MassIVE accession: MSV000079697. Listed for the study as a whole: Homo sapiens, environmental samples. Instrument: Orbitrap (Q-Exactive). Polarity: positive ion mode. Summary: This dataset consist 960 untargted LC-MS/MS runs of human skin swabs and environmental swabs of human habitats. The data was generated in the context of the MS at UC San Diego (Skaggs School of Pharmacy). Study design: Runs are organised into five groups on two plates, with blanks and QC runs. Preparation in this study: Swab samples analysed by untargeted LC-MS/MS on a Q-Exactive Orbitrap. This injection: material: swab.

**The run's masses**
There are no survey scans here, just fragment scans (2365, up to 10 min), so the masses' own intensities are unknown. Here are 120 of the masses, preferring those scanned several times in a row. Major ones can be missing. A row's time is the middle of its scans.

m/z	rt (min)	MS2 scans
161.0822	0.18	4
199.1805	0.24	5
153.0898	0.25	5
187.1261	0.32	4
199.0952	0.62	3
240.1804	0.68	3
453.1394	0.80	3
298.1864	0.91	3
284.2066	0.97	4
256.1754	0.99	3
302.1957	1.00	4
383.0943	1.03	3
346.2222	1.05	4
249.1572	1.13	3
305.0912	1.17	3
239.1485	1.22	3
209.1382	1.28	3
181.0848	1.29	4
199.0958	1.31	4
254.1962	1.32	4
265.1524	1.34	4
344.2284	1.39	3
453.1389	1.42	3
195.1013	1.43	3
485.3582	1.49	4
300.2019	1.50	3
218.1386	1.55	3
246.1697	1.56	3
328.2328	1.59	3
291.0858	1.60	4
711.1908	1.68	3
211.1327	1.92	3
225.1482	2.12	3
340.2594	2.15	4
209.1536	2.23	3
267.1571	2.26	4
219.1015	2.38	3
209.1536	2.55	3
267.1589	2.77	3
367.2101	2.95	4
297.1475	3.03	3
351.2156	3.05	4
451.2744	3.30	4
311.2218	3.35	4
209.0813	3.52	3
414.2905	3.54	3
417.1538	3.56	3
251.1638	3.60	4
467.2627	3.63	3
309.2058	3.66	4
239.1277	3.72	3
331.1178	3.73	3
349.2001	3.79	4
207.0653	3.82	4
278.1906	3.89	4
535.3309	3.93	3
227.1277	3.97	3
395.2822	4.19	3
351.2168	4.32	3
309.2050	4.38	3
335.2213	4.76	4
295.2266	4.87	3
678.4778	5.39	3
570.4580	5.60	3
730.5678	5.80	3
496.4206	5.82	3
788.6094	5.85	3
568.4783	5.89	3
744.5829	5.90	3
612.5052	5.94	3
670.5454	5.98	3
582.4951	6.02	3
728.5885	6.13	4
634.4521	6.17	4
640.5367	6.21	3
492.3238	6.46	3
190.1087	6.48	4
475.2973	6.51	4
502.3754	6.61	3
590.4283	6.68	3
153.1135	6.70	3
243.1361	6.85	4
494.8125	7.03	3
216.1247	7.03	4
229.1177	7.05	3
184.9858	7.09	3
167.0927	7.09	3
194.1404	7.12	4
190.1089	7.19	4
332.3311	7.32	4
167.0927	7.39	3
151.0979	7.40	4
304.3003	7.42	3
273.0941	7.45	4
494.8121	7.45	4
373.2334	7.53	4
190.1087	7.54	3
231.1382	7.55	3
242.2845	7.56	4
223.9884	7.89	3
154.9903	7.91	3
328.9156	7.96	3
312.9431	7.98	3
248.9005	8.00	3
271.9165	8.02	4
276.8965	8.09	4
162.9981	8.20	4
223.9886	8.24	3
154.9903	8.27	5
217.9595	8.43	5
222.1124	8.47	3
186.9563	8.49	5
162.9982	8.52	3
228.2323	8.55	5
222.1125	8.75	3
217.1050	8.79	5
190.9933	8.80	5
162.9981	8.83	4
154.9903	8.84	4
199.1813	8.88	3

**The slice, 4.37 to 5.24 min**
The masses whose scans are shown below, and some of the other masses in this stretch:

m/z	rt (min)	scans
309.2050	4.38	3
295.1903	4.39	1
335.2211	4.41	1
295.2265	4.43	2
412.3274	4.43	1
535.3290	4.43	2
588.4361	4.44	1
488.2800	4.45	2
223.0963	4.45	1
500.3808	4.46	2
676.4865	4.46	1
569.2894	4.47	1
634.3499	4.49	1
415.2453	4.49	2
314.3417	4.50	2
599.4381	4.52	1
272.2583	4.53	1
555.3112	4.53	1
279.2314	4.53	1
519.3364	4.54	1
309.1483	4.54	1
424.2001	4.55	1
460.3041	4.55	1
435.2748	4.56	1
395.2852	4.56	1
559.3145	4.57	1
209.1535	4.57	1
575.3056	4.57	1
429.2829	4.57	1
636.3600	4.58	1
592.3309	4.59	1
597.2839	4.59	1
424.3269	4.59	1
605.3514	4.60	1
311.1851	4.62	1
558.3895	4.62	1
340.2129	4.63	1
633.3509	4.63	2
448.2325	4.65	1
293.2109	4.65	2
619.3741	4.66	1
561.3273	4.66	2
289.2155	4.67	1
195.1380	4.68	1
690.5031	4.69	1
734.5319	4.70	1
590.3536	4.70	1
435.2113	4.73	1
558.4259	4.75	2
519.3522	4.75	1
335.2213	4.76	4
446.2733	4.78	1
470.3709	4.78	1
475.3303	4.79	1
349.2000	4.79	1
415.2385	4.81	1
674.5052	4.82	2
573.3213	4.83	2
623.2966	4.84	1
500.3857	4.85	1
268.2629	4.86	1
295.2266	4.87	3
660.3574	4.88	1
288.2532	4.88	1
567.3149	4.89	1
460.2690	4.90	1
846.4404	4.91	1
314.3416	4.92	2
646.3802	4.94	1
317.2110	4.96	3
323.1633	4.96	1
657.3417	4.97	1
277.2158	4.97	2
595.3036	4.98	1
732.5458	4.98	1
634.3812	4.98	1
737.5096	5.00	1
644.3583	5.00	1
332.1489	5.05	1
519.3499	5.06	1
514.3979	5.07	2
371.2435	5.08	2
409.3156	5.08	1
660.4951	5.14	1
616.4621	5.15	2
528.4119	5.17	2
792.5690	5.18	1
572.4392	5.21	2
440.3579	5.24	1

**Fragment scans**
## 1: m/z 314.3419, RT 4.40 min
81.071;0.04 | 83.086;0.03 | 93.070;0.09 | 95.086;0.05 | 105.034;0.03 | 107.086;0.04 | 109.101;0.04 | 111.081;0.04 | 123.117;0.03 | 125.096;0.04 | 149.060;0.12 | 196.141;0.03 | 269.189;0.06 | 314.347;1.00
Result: Small ions: 111.081 C7H11O+, 109.101 C8H13+, 107.086 C8H11+, 95.086 C7H11+, 93.070 C7H9+, 83.086 C6H11+, 81.071 C6H9+.

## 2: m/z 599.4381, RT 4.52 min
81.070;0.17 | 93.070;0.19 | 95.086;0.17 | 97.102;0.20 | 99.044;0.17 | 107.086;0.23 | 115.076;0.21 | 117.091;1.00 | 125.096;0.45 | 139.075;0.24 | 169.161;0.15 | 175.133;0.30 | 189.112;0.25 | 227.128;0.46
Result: [M+H]+ of C30H62O11; probably PPG (10), CC(O)COC(C)COC(C)COC(C)COC(C)COC(C)COC(C)COC(C)COC(C)COC(C)CO or a near isomer. Confidence 0.89. Likely class: Organooxygen compounds. A better scan would help confirm this.
Candidates for C30H62O11 [M+H]+, with the chance of each: PPG (10), CC(O)COC(C)COC(C)COC(C)COC(C)COC(C)COC(C)COC(C)COC(C)COC(C)CO: 46% | CC(O)COC(C)COC(C)COC(C)COC(C)COCC(C)OCC(C)OCC(C)OCC(C)OCC(C)O: 8% | something else: 46%
Annotated peaks: 81.070 C6H9+ | 93.070 C7H9+ | 95.086 C7H11+ | 97.102 C7H13+ | 99.044 C5H7O2+ | 107.086 C8H11+ | 115.076 C6H11O2+ | 117.091 C6H13O2+ | 125.096 C8H13O+ | 139.075 C8H11O2+ | 175.133 C9H19O3+ | 189.112 C9H17O4+ | 227.128 C12H19O4+

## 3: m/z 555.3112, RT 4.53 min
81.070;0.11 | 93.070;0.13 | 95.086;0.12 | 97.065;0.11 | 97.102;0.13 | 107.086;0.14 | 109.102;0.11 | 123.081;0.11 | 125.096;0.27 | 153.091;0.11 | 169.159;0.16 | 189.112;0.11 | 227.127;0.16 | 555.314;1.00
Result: Best ion formula, uncertain: C27H48NaO10+.
Annotated peaks: 81.070 C6H9+ | 93.070 C7H9+ | 95.086 C7H11+ | 97.065 C6H9O+ | 97.102 C7H13+ | 107.086 C8H11+ | 109.102 C8H13+ | 123.081 C8H11O+ | 125.096 C8H13O+ | 153.091 C9H13O2+ | 169.159 C11H21O+ | 189.112 C9H17O4+ | 227.127 C12H19O4+ | 555.314 precursor

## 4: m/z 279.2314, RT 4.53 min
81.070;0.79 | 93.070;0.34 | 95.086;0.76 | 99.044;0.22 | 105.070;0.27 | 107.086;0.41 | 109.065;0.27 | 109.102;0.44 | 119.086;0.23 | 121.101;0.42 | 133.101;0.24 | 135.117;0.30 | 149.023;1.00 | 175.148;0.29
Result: Ion formula C18H31O2+; adduct and structure open. Confidence 1.00. Likely class: Fatty Acyls.
Annotated peaks: 81.070 C6H9+ | 93.070 C7H9+ | 95.086 C7H11+ | 99.044 C5H7O2+ | 105.070 C8H9+ | 107.086 C8H11+ | 109.065 C7H9O+ | 109.102 C8H13+ | 119.086 C9H11+ | 121.101 C9H13+ | 133.101 C10H13+ | 135.117 C10H15+ | 175.148 C13H19+

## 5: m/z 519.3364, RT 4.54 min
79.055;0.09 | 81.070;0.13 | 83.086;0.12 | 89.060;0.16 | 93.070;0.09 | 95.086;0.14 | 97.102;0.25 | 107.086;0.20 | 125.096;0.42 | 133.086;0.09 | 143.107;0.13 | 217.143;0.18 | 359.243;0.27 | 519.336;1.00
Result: Small ions: 125.096 C8H13O+, 107.086 C8H11+, 97.102 C7H13+, 95.086 C7H11+, 93.070 C7H9+, 89.060 C4H9O2+, 83.086 C6H11+, 81.070 C6H9+, 79.055 C6H7+.

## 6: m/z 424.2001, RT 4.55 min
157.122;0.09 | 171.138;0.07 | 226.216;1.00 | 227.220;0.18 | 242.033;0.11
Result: [M+H]+ of C18H33NO8S; a weak lead is 4-[2-(dodecanoylamino)ethoxy]-4-oxo-3-sulfobutanoic acid, CCCCCCCCCCCC(=O)NCCOC(=O)C(CC(=O)O)S(=O)(=O)O or something close to it. Confidence 0.50.
Candidates for C18H33NO8S [M+H]+, with the chance of each: 4-[2-(dodecanoylamino)ethoxy]-4-oxo-3-sulfobutanoic acid, CCCCCCCCCCCC(=O)NCCOC(=O)C(CC(=O)O)S(=O)(=O)O: 18% | 4-[2-(dodecanoylamino)ethoxy]-4-oxo-2-sulfobutanoic acid, CCCCCCCCCCCC(=O)NCCOC(=O)CC(C(=O)O)S(=O)(=O)O: 10% | something else: 72%
Annotated peaks: 157.122 C9H17O2+ | 171.138 C10H19O2+ | 226.216 C14H28NO+ | 242.033 C6H12NO7S+

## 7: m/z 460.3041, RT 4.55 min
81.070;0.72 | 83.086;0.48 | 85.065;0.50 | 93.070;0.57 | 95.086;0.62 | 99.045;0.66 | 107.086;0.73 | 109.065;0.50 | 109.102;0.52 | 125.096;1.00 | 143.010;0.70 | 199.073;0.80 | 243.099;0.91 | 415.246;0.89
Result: C20H47NO8P+; most likely C20H43O8P as [M+NH4]+. No structure assigned. A better scan would help confirm this. Confidence 0.71.
Annotated peaks: 81.070 C6H9+ | 83.086 C6H11+ | 85.065 C5H9O+ | 93.070 C7H9+ | 95.086 C7H11+ | 99.045 C5H7O2+ | 107.086 C8H11+ | 109.065 C7H9O+ | 109.102 C8H13+ | 125.096 C8H13O+ | 143.010 C2H8O5P+ | 199.073 C6H16O5P+ | 243.099 C8H20O6P+ | 415.246 C18H40O8P+ loss of C2H7N

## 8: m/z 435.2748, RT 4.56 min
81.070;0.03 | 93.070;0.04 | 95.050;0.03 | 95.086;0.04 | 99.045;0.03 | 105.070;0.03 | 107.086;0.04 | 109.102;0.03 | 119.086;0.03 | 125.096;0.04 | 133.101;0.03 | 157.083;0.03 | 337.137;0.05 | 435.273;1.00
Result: Ion formula C25H39O6+; adduct and structure open. A better scan would help confirm this. Confidence 0.94.
Annotated peaks: 81.070 C6H9+ | 93.070 C7H9+ | 95.050 C6H7O+ | 95.086 C7H11+ | 99.045 C5H7O2+ | 105.070 C8H9+ | 107.086 C8H11+ | 109.102 C8H13+ | 119.086 C9H11+ | 125.096 C8H13O+ | 133.101 C10H13+ | 435.273 precursor

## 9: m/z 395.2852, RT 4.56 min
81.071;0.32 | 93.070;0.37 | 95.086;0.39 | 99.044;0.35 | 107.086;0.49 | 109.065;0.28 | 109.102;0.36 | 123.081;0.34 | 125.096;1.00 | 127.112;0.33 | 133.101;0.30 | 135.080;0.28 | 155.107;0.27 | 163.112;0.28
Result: Small ions: 133.101 C10H13+, 127.112 C8H15O+, 125.096 C8H13O+, 109.102 C8H13+, 109.065 C7H9O+, 107.086 C8H11+, 99.044 C5H7O2+, 95.086 C7H11+, 93.070 C7H9+, 81.071 C6H9+.

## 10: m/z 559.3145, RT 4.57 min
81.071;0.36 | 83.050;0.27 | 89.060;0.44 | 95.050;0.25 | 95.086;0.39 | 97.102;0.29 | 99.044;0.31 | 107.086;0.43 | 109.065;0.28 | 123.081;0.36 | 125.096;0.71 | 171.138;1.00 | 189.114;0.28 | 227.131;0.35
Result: Small ions: 109.065 C7H9O+, 107.086 C8H11+, 99.044 C5H7O2+, 97.102 C7H13+, 95.086 C7H11+, 95.050 C6H7O+, 89.060 C4H9O2+, 83.050 C5H7O+, 81.071 C6H9+.

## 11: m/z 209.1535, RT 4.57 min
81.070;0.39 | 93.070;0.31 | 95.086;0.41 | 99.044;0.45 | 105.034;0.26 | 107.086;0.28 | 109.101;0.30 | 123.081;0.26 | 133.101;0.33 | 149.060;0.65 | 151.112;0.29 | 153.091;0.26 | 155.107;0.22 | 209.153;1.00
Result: C13H21O2+; most likely C13H20O2 as [M+H]+. No structure assigned. Confidence 0.81.
Candidates for C13H20O2 [M+H]+, with the chance of each: CC(=O)C=CC12OC1(C)CCCC2(C)C: 6% | CC1=CC(=O)CC(C)(C)C1C=CC(C)O: 6% | something else: 88%
Annotated peaks: 81.070 C6H9+ | 93.070 C7H9+ | 95.086 C7H11+ | 99.044 C5H7O2+ | 105.034 C7H5O+ | 107.086 C8H11+ | 109.101 C8H13+ | 123.081 C8H11O+ loss of C5H10O | 133.101 C10H13+ loss of C3H8O2 | 151.112 C10H15O+ loss of C3H6O | 153.091 C9H13O2+ loss of C4H8 | 155.107 C9H15O2+ loss of C4H6 | 209.153 precursor

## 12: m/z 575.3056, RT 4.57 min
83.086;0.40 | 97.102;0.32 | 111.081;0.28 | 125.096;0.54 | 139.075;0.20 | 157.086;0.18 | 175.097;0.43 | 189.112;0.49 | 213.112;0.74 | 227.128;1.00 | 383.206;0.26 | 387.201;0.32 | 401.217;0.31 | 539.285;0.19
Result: Best ion formula, uncertain: C28H47O12+.
Annotated peaks: 83.086 C6H11+ | 97.102 C7H13+ | 111.081 C7H11O+ | 125.096 C8H13O+ | 139.075 C8H11O2+ | 157.086 C8H13O3+ | 175.097 C8H15O4+ | 189.112 C9H17O4+ | 213.112 C11H17O4+ | 227.128 C12H19O4+ | 383.206 C20H31O7+ | 387.201 C19H31O8+ | 401.217 C20H33O8+ | 539.285 C28H43O10+ loss of 2 H2O

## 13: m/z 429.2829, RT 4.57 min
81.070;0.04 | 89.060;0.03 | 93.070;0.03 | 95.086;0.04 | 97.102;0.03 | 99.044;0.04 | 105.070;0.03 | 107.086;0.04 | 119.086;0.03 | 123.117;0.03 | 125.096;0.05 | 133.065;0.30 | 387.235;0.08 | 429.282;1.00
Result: Losses from the precursor: C3H6 to 387.235. Small ions: 125.096 C8H13O+, 123.117 C9H15+, 119.086 C9H11+, 107.086 C8H11+, 105.070 C8H9+, 99.044 C5H7O2+, 97.102 C7H13+, 95.086 C7H11+, 93.070 C7H9+, 89.060 C4H9O2+, 81.070 C6H9+. Candidate ion formulas, none certain: C23H41O7+ 0.18.

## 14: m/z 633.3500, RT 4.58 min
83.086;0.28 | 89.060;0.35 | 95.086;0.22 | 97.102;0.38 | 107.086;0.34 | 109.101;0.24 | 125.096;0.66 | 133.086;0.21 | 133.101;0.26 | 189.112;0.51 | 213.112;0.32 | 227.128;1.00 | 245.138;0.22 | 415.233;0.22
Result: Small ions: 133.101 C10H13+, 133.086 C6H13O3+, 125.096 C8H13O+, 109.101 C8H13+, 107.086 C8H11+, 97.102 C7H13+, 95.086 C7H11+, 89.060 C4H9O2+, 83.086 C6H11+. Candidate ion formulas, none certain: C31H53O13+ 0.21.

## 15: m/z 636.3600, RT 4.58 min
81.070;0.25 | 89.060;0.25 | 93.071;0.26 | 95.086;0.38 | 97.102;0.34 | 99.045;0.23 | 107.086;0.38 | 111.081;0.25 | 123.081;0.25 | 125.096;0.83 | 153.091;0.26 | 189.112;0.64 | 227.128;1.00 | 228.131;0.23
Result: Best ion formula, uncertain: C30H54NO13+. A better scan would help confirm this. Confidence 0.85.
Annotated peaks: 81.070 C6H9+ | 89.060 C4H9O2+ | 93.071 C7H9+ | 95.086 C7H11+ | 97.102 C7H13+ | 99.045 C5H7O2+ | 107.086 C8H11+ | 111.081 C7H11O+ | 123.081 C8H11O+ | 125.096 C8H13O+ | 153.091 C9H13O2+ | 189.112 C9H17O4+ | 227.128 C12H19O4+

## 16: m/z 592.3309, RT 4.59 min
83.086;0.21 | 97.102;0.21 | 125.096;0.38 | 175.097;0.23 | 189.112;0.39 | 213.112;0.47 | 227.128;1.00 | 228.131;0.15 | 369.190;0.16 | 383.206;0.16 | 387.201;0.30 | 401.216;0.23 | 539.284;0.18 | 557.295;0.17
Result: Best ion formula, uncertain: C28H50NO12+.
Annotated peaks: 83.086 C6H11+ | 97.102 C7H13+ | 125.096 C8H13O+ | 175.097 C8H15O4+ | 189.112 C9H17O4+ | 213.112 C11H17O4+ | 227.128 C12H19O4+ | 369.190 C19H29O7+ | 383.206 C20H31O7+ | 387.201 C19H31O8+ | 401.216 C20H33O8+ | 539.284 C28H43O10+ loss of 2 H2O + NH3 | 557.295 C28H45O11+ loss of H2O + NH3

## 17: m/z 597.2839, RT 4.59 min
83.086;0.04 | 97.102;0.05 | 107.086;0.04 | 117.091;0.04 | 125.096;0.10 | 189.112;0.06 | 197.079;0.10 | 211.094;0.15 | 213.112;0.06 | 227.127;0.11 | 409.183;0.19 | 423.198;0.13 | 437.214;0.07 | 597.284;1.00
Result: Small ions: 125.096 C8H13O+, 117.091 C6H13O2+, 107.086 C8H11+, 97.102 C7H13+, 83.086 C6H11+.

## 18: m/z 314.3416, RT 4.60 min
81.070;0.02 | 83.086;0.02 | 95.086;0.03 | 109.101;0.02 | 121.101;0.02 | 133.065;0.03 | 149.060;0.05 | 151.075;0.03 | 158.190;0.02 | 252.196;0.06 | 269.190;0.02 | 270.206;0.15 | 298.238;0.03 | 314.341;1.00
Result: Ion formula C20H44NO+; adduct and structure open. A better scan would help confirm this.

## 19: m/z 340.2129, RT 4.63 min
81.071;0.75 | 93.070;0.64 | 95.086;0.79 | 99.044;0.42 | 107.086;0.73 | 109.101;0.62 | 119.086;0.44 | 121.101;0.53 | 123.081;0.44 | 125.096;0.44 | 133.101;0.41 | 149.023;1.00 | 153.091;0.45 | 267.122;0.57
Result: Best ion formula, uncertain: C18H30NO5+. Confidence 0.68.
Annotated peaks: 81.071 C6H9+ | 93.070 C7H9+ | 95.086 C7H11+ | 99.044 C5H7O2+ | 107.086 C8H11+ | 109.101 C8H13+ | 119.086 C9H11+ | 121.101 C9H13+ | 123.081 C8H11O+ | 125.096 C8H13O+ | 133.101 C10H13+ | 149.023 C8H5O3+ | 153.091 C9H13O2+ | 267.122 C14H19O5+ loss of C4H11N

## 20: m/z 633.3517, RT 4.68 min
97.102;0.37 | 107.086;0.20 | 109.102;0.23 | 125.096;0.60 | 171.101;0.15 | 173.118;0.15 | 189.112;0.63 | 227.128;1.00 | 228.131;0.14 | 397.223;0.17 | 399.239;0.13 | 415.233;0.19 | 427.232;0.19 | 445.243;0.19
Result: Small ions: 173.118 C9H17O3+, 125.096 C8H13O+, 109.102 C8H13+, 107.086 C8H11+, 97.102 C7H13+.

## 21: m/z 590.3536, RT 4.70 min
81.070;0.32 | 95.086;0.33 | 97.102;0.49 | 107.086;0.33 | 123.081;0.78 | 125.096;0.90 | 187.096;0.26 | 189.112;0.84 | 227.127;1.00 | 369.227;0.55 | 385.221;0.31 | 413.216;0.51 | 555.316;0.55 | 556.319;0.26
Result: Best ion formula, uncertain: C29H52NO11+. Confidence 0.67.
Annotated peaks: 81.070 C6H9+ | 95.086 C7H11+ | 97.102 C7H13+ | 107.086 C8H11+ | 123.081 C8H11O+ | 125.096 C8H13O+ | 187.096 C9H15O4+ | 189.112 C9H17O4+ | 227.127 C12H19O4+ | 369.227 C20H33O6+ | 385.221 C20H33O7+ | 413.216 C21H33O8+ | 555.316 C29H47O10+ loss of H2O + NH3

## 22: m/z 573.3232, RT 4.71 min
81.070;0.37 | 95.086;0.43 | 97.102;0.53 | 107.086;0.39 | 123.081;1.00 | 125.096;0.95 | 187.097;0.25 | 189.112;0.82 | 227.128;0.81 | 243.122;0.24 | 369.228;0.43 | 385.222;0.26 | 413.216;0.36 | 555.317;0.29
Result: Best ion formula, uncertain: C25H45N6O9+. The call may need more than this one scan. Confidence 0.56.
Annotated peaks: 81.070 C6H9+ | 95.086 C7H11+ | 97.102 C7H13+ | 107.086 C8H11+ | 123.081 C8H11O+ | 125.096 C8H13O+ | 187.097 C9H15O4+ | 189.112 C9H17O4+ | 227.128 C12H19O4+ | 243.122 C12H19O5+ | 369.228 C20H33O6+ | 385.222 C20H33O7+ | 555.317 C25H43N6O8+ loss of H2O

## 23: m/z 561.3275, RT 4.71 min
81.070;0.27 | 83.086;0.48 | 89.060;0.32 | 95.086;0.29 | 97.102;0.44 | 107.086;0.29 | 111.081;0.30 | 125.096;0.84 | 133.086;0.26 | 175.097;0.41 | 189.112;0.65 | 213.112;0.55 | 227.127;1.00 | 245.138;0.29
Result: Best ion formula, uncertain: C28H49O11+.
Annotated peaks: 81.070 C6H9+ | 83.086 C6H11+ | 89.060 C4H9O2+ | 95.086 C7H11+ | 97.102 C7H13+ | 107.086 C8H11+ | 111.081 C7H11O+ | 125.096 C8H13O+ | 133.086 C6H13O3+ | 175.097 C8H15O4+ | 189.112 C9H17O4+ | 213.112 C11H17O4+ | 227.127 C12H19O4+ | 245.138 C12H21O5+

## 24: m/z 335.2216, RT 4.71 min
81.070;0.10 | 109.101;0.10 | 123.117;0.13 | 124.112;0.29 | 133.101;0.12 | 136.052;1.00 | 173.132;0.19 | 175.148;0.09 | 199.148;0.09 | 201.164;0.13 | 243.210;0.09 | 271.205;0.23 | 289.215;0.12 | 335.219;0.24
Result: Ion formula C20H31O4+; adduct and structure open. A better scan would help confirm this. Confidence 0.98.
Annotated peaks: 81.070 C6H9+ | 109.101 C8H13+ | 123.117 C9H15+ | 133.101 C10H13+ | 136.052 C8H8O2+• | 173.132 C13H17+ | 175.148 C13H19+ | 199.148 C15H19+ | 201.164 C15H21+ | 243.210 C18H27+ loss of C2H4O4 | 271.205 C19H27O+ loss of CH2O2 + H2O | 289.215 C19H29O2+ loss of CH2O2 | 335.219 precursor

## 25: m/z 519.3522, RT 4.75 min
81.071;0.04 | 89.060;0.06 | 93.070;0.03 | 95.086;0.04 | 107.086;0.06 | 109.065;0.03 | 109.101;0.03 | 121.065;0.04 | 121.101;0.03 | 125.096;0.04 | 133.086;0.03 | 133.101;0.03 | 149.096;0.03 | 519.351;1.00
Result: Best ion formula, uncertain: C27H51O9+.
Annotated peaks: 81.071 C6H9+ | 89.060 C4H9O2+ | 93.070 C7H9+ | 95.086 C7H11+ | 107.086 C8H11+ | 109.065 C7H9O+ | 109.101 C8H13+ | 121.065 C8H9O+ | 121.101 C9H13+ | 125.096 C8H13O+ | 133.086 C6H13O3+ | 133.101 C10H13+ | 149.096 C10H13O+ | 519.351 precursor

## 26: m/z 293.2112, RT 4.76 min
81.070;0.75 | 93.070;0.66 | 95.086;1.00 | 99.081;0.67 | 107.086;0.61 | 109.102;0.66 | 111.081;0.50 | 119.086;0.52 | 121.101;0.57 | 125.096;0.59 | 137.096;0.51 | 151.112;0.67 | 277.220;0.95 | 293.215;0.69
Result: Small ions: 121.101 C9H13+, 119.086 C9H11+, 111.081 C7H11O+, 109.102 C8H13+, 107.086 C8H11+, 99.081 C6H11O+, 95.086 C7H11+, 93.070 C7H9+, 81.070 C6H9+.

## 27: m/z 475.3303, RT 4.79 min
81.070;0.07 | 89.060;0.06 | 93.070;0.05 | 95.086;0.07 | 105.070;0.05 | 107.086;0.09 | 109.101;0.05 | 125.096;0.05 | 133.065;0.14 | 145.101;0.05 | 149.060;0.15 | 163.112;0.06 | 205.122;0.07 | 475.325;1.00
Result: Small ions: 145.101 C11H13+, 109.101 C8H13+, 107.086 C8H11+, 105.070 C8H9+, 95.086 C7H11+, 93.070 C7H9+, 89.060 C4H9O2+, 81.070 C6H9+.

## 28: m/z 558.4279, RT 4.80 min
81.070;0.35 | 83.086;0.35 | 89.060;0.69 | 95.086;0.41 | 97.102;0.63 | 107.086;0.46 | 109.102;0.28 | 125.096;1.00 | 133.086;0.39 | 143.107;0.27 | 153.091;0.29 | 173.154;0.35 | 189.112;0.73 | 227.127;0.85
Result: Small ions: 143.107 C8H15O2+, 109.102 C8H13+, 107.086 C8H11+, 97.102 C7H13+, 95.086 C7H11+, 89.060 C4H9O2+, 83.086 C6H11+, 81.070 C6H9+.

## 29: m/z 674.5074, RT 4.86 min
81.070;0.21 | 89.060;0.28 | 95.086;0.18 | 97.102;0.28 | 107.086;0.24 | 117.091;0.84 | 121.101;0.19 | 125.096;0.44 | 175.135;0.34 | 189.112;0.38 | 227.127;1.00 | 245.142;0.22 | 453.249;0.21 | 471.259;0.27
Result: Best ion formula, uncertain: C33H72NO12+. Confidence 0.83. Likely class: Organooxygen compounds. A better scan would help confirm this.
Annotated peaks: 81.070 C6H9+ | 89.060 C4H9O2+ | 95.086 C7H11+ | 97.102 C7H13+ | 107.086 C8H11+ | 117.091 C6H13O2+ | 121.101 C9H13+ | 125.096 C8H13O+ | 175.135 C12H17N+• | 189.112 C9H17O4+ | 227.127 C12H19O4+ | 245.142 C15H19NO2+•

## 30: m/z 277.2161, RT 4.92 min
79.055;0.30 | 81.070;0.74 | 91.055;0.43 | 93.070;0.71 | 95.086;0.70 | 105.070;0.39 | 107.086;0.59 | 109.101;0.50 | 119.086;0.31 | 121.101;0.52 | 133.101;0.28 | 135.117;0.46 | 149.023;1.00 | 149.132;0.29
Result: Small ions: 149.132 C11H17+, 135.117 C10H15+, 133.101 C10H13+, 121.101 C9H13+, 119.086 C9H11+, 109.101 C8H13+, 107.086 C8H11+, 105.070 C8H9+, 95.086 C7H11+, 93.070 C7H9+, 91.055 C7H7+, 81.070 C6H9+, 79.055 C6H7+.

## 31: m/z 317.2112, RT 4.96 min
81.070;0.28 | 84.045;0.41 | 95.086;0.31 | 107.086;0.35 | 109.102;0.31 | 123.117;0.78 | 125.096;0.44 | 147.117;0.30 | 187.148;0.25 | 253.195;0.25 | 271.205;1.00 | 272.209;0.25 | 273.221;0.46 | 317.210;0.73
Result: C20H29O3+; most likely C20H28O3 as [M+H]+. No structure assigned. Confidence 0.84.
Candidates for C20H28O3 [M+H]+, with the chance of each: Gibberellin A12 aldehyde, C=C1CC23CC1CCC2C1(C)CCCC(C)(C(=O)O)C1C3C=O: 21% | C=CC1(C)CC2CCC3C(C)(C(=O)O)CCCC3(C)C2=CC1=O: 7% | CC(C)C1=CC23CCC4C(=CCCC4(C)C)C2OC(=O)C3(O)C1: 5% | C=C1CC23CC1CCC2C1(C)CCCC2(C)C(=O)OC(C21)C3O: 3% | something else: 64%
Annotated peaks: 81.070 C6H9+ | 95.086 C7H11+ | 107.086 C8H11+ | 109.102 C8H13+ | 123.117 C9H15+ | 125.096 C8H13O+ | 147.117 C11H15+ | 187.148 C14H19+ | 253.195 C19H25+ loss of CH2O2 + H2O | 271.205 C19H27O+ loss of CH2O2 | 273.221 C19H29O+ loss of CO2 | 317.210 precursor

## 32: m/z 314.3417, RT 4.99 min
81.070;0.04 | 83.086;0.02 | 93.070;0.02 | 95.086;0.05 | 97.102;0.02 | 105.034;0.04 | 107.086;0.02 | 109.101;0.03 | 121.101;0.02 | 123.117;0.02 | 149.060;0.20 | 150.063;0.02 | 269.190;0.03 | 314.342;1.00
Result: Best ion formula, uncertain: C20H44NO+. A better scan would help confirm this.

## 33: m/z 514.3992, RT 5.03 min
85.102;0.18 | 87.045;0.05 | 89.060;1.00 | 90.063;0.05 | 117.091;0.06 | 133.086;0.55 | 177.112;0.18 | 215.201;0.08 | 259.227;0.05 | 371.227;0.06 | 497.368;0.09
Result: Small ions: 117.091 C6H13O2+, 89.060 C4H9O2+, 87.045 C4H7O2+, 85.102 C6H13+.

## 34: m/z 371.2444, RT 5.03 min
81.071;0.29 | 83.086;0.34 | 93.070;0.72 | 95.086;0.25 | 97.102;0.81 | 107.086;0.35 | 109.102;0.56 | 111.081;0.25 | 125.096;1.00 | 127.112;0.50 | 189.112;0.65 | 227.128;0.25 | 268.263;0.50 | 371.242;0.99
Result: C20H35O6+; most likely C20H34O6 as [M+H]+. No structure assigned. Confidence 0.82.
Annotated peaks: 81.071 C6H9+ | 83.086 C6H11+ | 93.070 C7H9+ | 95.086 C7H11+ | 97.102 C7H13+ | 107.086 C8H11+ | 109.102 C8H13+ | 111.081 C7H11O+ | 125.096 C8H13O+ | 127.112 C8H15O+ | 189.112 C9H17O4+ | 227.128 C12H19O4+ | 371.242 precursor

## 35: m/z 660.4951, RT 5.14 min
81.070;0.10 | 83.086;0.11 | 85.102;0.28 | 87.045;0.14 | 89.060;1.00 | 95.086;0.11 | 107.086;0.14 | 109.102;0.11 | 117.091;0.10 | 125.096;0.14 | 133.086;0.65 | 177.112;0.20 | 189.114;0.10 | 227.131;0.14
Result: Small ions: 117.091 C6H13O2+, 109.102 C8H13+, 107.086 C8H11+, 95.086 C7H11+, 89.060 C4H9O2+, 87.045 C4H7O2+, 85.102 C6H13+, 83.086 C6H11+, 81.070 C6H9+.

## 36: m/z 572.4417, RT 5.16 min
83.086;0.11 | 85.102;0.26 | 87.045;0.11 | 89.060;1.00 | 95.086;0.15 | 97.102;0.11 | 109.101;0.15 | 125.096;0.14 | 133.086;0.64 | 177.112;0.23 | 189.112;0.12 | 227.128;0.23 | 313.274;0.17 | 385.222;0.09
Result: Small ions: 109.101 C8H13+, 97.102 C7H13+, 95.086 C7H11+, 89.060 C4H9O2+, 87.045 C4H7O2+, 85.102 C6H13+, 83.086 C6H11+.

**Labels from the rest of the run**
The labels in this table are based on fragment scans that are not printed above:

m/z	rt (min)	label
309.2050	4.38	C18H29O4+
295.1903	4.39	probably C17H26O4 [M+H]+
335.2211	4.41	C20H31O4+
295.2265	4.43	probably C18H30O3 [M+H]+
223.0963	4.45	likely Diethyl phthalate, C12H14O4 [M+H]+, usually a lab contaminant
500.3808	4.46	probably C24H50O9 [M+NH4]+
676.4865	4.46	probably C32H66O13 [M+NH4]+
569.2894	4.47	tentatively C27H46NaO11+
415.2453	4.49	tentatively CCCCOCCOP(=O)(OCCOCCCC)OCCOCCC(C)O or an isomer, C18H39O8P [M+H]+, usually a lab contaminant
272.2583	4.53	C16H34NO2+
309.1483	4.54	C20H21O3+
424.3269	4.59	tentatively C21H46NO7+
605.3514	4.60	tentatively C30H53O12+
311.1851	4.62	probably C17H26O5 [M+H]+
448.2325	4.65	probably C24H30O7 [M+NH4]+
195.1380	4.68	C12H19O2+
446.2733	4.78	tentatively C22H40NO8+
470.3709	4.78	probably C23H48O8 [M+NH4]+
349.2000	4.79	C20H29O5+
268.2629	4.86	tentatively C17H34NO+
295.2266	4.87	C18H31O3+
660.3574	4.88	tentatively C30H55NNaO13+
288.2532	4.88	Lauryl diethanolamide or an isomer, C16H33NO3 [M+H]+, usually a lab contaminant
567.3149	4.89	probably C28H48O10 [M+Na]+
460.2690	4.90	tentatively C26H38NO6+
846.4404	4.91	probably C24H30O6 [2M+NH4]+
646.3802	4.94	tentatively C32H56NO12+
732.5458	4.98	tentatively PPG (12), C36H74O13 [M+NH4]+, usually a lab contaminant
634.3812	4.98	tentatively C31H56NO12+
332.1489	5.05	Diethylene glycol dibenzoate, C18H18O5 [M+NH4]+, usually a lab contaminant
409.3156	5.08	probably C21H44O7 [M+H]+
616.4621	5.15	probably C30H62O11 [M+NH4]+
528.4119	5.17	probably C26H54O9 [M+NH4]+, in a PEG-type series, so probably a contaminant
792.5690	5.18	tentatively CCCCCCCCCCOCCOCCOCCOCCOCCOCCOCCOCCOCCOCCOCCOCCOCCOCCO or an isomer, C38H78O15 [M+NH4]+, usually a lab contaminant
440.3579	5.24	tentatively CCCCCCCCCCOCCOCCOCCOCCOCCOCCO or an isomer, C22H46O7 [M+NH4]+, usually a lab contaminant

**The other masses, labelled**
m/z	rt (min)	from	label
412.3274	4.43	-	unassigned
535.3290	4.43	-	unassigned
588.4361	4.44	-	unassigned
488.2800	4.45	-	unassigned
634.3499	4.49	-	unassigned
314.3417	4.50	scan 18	probably C20H44NO+
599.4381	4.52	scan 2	likely PPG (10) or an isomer, C30H62O11 [M+H]+, usually a lab contaminant
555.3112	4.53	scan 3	tentatively C27H48NaO10+
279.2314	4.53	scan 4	C18H31O2+
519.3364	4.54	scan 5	unassigned
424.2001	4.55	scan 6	tentatively 4-[2-(dodecanoylamino)ethoxy]-4-oxo-3-sulfobutanoic acid or an isomer, C18H33NO8S [M+H]+
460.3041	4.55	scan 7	probably C20H43O8P [M+NH4]+
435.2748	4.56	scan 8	probably C25H39O6+
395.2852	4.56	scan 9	unassigned
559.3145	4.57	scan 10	unassigned
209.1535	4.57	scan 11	probably C13H20O2 [M+H]+
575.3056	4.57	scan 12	tentatively C28H47O12+
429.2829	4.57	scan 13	unassigned
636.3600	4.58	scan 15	tentatively C30H54NO13+
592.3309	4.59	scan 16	tentatively C28H50NO12+
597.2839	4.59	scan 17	unassigned
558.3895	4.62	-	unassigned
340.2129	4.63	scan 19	tentatively C18H30NO5+
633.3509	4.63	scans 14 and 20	unassigned
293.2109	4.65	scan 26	unassigned
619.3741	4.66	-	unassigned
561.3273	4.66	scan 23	tentatively C28H49O11+
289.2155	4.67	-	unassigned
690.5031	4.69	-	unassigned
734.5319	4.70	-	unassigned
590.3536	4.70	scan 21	tentatively C29H52NO11+
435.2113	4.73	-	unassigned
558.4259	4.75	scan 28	unassigned
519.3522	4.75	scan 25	tentatively C27H51O9+
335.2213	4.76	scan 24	probably C20H31O4+
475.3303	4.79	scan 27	unassigned
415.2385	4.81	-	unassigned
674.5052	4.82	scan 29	tentatively C33H72NO12+
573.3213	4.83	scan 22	tentatively C25H45N6O9+
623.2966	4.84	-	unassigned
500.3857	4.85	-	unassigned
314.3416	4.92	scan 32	tentatively C20H44NO+
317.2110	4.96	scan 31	probably C20H28O3 [M+H]+
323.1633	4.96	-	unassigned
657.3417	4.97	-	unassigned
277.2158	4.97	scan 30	unassigned
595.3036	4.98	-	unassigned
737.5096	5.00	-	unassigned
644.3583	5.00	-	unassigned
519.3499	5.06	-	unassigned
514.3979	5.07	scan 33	unassigned
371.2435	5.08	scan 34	probably C20H34O6 [M+H]+
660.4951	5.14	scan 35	unassigned
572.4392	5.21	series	probably a PEG-type polymer or detergent, in a series 44.026 Da apart in neutral mass